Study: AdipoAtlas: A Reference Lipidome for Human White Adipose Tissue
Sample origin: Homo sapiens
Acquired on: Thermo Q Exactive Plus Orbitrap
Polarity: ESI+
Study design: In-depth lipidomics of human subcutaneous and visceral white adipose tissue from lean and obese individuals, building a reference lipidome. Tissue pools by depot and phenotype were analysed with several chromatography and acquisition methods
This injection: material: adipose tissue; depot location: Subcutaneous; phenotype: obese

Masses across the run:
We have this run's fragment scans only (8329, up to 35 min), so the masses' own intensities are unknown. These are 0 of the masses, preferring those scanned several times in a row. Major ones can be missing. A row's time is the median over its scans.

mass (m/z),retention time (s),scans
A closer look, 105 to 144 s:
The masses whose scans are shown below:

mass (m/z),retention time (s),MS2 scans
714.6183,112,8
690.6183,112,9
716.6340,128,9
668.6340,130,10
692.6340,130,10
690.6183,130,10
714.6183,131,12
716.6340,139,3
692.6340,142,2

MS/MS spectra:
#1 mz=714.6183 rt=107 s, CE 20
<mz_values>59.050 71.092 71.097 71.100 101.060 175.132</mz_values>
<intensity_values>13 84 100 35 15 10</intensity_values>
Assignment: Tentative composition C47H81NNaO2+. This ion alone may not settle the call. Much of the strong signal is not assigned to this ion.

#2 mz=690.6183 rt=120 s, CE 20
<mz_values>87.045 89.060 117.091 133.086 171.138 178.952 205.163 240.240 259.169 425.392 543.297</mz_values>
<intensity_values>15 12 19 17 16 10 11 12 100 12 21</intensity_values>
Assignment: Likely formula C47H76O2 ([M+NH4]+, ion C47H80NO2+).
Assigned peaks:
  259.169 C17H23O2+
  171.138 C10H19O2+
  117.091 C6H13O2+
  87.045 C4H7O2+
Candidates for C47H76O2 [M+NH4]+, with the chance of each:
  CCC=CCC=CCC=CCC=CCCCCCC(=O)OC1CCC2(C)C(=CCC3C2CCC2(C)C(C(C)CCC(C)C(C)C)CCC32)C1 36%
  SE 29:1/18:4, CCC=CCC=CCC=CCC=CCCCCC(=O)OC1CCC2(C)C(=CCC3C2CCC2(C)C(C(C)CCC(CC)C(C)C)CCC32)C1 13%
  something else 51%

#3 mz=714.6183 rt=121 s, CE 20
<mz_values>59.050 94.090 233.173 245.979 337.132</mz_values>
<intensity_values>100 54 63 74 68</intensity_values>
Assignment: Tentative composition C47H81NNaO2+. This ion alone may not settle the call. Much of the strong signal is not assigned to this ion.

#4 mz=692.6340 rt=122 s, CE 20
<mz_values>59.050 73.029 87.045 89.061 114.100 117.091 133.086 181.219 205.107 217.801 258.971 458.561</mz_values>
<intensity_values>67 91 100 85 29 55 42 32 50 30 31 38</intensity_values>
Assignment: Likely the lipid CE 20:3 (C47H78O2, [M+NH4]+). This scan alone may not settle the call.
Assigned peaks:
  117.091 C6H13O2+
  87.045 C4H7O2+
  73.029 C3H5O2+
  59.050 C3H7O+

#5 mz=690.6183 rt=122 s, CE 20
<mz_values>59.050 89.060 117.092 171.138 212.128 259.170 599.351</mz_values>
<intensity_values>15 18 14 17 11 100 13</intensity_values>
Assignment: Likely formula C47H76O2 ([M+NH4]+, ion C47H80NO2+).
Assigned peaks:
  259.170 C17H23O2+
  171.138 C10H19O2+
  117.092 C6H13O2+
  59.050 C3H7O+
Candidates for C47H76O2 [M+NH4]+, with the chance of each:
  CCC=CCC=CCC=CCC=CCCCCCC(=O)OC1CCC2(C)C(=CCC3C2CCC2(C)C(C(C)CCC(C)C(C)C)CCC32)C1 36%
  SE 29:1/18:4, CCC=CCC=CCC=CCC=CCCCCC(=O)OC1CCC2(C)C(=CCC3C2CCC2(C)C(C(C)CCC(CC)C(C)C)CCC32)C1 13%
  something else 51%

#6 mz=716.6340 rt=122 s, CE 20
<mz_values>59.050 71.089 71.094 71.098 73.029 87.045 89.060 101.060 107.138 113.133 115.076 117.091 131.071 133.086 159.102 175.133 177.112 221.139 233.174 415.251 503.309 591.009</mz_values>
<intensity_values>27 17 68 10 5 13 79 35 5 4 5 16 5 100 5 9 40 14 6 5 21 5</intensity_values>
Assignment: Tentative composition C42H86NO7+. The call may need more than this one scan.
Assigned peaks:
  159.102 C8H15O3+
  131.071 C6H11O3+
  117.091 C6H13O2+
  115.076 C6H11O2+
  113.133 C8H17+
  101.060 C5H9O2+
  87.045 C4H7O2+
  73.029 C3H5O2+
  59.050 C3H7O+

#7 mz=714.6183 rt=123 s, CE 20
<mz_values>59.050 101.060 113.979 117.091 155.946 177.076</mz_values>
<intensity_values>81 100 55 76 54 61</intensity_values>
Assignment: Tentative composition C47H81NNaO2+. This ion alone may not settle the call.
Assigned peaks:
  117.091 C6H13O2+
  101.060 C5H9O2+
  59.050 C3H7O+

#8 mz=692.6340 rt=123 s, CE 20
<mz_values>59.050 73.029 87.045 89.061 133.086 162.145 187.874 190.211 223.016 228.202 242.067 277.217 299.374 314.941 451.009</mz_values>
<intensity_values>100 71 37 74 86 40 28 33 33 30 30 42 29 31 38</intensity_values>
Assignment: Tentative composition C47H82NO2+. This scan alone may not settle the call.

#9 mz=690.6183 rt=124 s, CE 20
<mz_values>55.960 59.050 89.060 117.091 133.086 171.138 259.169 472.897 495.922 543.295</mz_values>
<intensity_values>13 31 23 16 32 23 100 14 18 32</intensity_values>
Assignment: Likely formula C47H76O2 ([M+NH4]+, ion C47H80NO2+).
Assigned peaks:
  259.169 C17H23O2+
  171.138 C10H19O2+
  117.091 C6H13O2+
  59.050 C3H7O+
Candidates for C47H76O2 [M+NH4]+, with the chance of each:
  CCC=CCC=CCC=CCC=CCCCCCC(=O)OC1CCC2(C)C(=CCC3C2CCC2(C)C(C(C)CCC(C)C(C)C)CCC32)C1 36%
  SE 29:1/18:4, CCC=CCC=CCC=CCC=CCCCCC(=O)OC1CCC2(C)C(=CCC3C2CCC2(C)C(C(C)CCC(CC)C(C)C)CCC32)C1 13%
  something else 51%

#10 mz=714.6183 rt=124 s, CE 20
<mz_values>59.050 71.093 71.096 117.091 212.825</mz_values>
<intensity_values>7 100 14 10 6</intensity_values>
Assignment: Tentative composition C47H81NNaO2+. This ion alone may not settle the call. Much of the strong signal is not assigned to this ion.

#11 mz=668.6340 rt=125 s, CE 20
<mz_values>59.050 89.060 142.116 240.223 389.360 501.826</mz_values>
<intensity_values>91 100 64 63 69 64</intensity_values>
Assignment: Tentative composition C45H82NO2+. Much of the strong signal is not assigned to this ion.

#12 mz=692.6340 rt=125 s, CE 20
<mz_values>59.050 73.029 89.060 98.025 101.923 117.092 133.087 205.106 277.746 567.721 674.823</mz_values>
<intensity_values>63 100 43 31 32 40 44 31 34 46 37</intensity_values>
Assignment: Tentative composition C47H82NO2+. This scan alone may not settle the call.
Assigned peaks:
  117.092 C6H13O2+
  73.029 C3H5O2+
  59.050 C3H7O+

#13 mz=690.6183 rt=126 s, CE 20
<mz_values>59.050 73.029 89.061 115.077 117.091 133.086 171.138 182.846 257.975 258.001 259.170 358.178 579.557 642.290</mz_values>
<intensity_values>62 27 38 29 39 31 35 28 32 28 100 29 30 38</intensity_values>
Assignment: Tentative composition C47H80NO2+. This scan alone may not settle the call.
Assigned peaks:
  259.170 C17H23O2+
  171.138 C10H19O2+
  117.091 C6H13O2+
  115.077 C6H11O2+
  73.029 C3H5O2+
  59.050 C3H7O+
Candidates for C47H76O2 [M+NH4]+, with the chance of each:
  CCC=CCC=CCC=CCC=CCCCCCC(=O)OC1CCC2(C)C(=CCC3C2CCC2(C)C(C(C)CCC(C)C(C)C)CCC32)C1 23%
  SE 29:1/18:4, CCC=CCC=CCC=CCC=CCCCCC(=O)OC1CCC2(C)C(=CCC3C2CCC2(C)C(C(C)CCC(CC)C(C)C)CCC32)C1 8%
  something else 69%

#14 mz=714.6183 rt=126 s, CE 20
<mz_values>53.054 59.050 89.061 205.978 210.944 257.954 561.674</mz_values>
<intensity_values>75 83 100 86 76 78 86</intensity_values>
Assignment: Tentative composition C47H81NNaO2+. This ion alone may not settle the call. Much of the strong signal is not assigned to this ion.

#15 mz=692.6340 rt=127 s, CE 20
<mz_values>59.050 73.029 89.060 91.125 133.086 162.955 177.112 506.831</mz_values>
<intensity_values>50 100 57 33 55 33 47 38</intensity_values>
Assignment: Tentative composition C47H82NO2+.
Assigned peaks:
  73.029 C3H5O2+
  59.050 C3H7O+

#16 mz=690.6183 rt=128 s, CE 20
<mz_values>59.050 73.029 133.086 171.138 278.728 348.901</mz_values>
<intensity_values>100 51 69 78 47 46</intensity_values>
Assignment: Tentative composition C47H80NO2+. This scan alone may not settle the call.
Assigned peaks:
  171.138 C10H19O2+
  73.029 C3H5O2+
  59.050 C3H7O+
Candidates for C47H76O2 [M+NH4]+, with the chance of each:
  CCC=CCC=CCC=CCC=CCCCCCC(=O)OC1CCC2(C)C(=CCC3C2CCC2(C)C(C(C)CCC(C)C(C)C)CCC32)C1 23%
  SE 29:1/18:4, CCC=CCC=CCC=CCC=CCCCCC(=O)OC1CCC2(C)C(=CCC3C2CCC2(C)C(C(C)CCC(CC)C(C)C)CCC32)C1 8%
  something else 69%

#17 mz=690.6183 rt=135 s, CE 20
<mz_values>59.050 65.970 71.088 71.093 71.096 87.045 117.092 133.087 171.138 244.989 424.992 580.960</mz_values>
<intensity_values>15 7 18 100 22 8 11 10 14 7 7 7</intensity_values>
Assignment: Tentative composition C47H80NO2+. This scan alone may not settle the call.

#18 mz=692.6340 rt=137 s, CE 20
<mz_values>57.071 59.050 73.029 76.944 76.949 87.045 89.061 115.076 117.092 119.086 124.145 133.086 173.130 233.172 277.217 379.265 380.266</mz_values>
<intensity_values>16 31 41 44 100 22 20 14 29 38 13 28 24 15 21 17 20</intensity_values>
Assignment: Tentative composition C47H82NO2+.
Assigned peaks:
  379.265 C26H35O2+
  277.217 C18H29O2+
  119.086 C9H11+
  117.092 C6H13O2+
  115.076 C6H11O2+
  87.045 C4H7O2+
  73.029 C3H5O2+
  59.050 C3H7O+
  57.071 C4H9+
Candidates for C47H78O2 [M+NH4]+, with the chance of each:
  CCCCCC=CCC=CCC=CCC=CCCCC(=O)OC1CCC2(C)C(CCC3C2CCC2(C)C(C(C)CCCC(C)C)CCC32)C1 28%
  CCCCCC=CCC=CCC=CCCCCC(=O)OC1CCC2(C)C(=CCC3C2CCC2(C)C(C(C)CCC(CC)C(C)C)CCC32)C1 4%
  something else 68%

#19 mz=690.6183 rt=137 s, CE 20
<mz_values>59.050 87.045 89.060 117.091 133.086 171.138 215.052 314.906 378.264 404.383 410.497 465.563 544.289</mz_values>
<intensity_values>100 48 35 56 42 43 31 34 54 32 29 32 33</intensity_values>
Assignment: Tentative composition C47H80NO2+.

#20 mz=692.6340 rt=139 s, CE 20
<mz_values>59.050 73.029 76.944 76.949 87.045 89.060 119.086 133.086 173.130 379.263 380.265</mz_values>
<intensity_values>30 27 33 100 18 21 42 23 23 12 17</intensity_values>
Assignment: Tentative composition C47H82NO2+.

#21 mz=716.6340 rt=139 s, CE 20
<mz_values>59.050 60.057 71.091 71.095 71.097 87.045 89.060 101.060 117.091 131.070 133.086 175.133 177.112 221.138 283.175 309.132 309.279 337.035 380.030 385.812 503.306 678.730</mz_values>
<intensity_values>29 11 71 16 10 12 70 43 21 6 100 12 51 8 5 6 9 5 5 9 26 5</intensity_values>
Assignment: Tentative composition C42H86NO7+. The call may need more than this one scan.
Assigned peaks:
  309.279 C20H37O2+
  283.175 C12H27O7+
  131.070 C6H11O3+
  117.091 C6H13O2+
  101.060 C5H9O2+
  87.045 C4H7O2+
  59.050 C3H7O+

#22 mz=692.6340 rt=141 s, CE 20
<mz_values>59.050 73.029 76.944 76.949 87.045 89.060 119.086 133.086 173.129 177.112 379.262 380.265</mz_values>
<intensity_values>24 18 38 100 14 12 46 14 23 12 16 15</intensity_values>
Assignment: Tentative composition C47H82NO2+.

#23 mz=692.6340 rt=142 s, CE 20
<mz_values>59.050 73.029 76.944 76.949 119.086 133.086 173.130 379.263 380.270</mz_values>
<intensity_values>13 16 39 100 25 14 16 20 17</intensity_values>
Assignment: Tentative composition C47H82NO2+.

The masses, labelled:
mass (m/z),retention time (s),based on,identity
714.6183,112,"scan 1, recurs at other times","tentatively C47H81NNaO2+ (the spectrum may be mixed) (perhaps background, or a peak's tail)"
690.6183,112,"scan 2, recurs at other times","probably C47H76O2 [M+NH4]+ (perhaps background, or a peak's tail)"
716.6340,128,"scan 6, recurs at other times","tentatively C42H86NO7+ (perhaps background, or a peak's tail)"
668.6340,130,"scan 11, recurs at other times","tentatively C45H82NO2+ (the spectrum may be mixed) (perhaps background, or a peak's tail)"
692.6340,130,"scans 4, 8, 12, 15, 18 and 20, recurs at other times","likely CE 20:3, C47H78O2 [M+NH4]+ (perhaps background, or a peak's tail)"
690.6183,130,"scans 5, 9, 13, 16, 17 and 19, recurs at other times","probably C47H76O2 [M+NH4]+ (perhaps background, or a peak's tail)"
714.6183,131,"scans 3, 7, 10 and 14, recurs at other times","tentatively C47H81NNaO2+ (the spectrum may be mixed) (perhaps background, or a peak's tail)"
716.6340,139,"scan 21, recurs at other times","tentatively C42H86NO7+ (perhaps background, or a peak's tail)"
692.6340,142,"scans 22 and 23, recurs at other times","tentatively C47H82NO2+ (perhaps background, or a peak's tail)"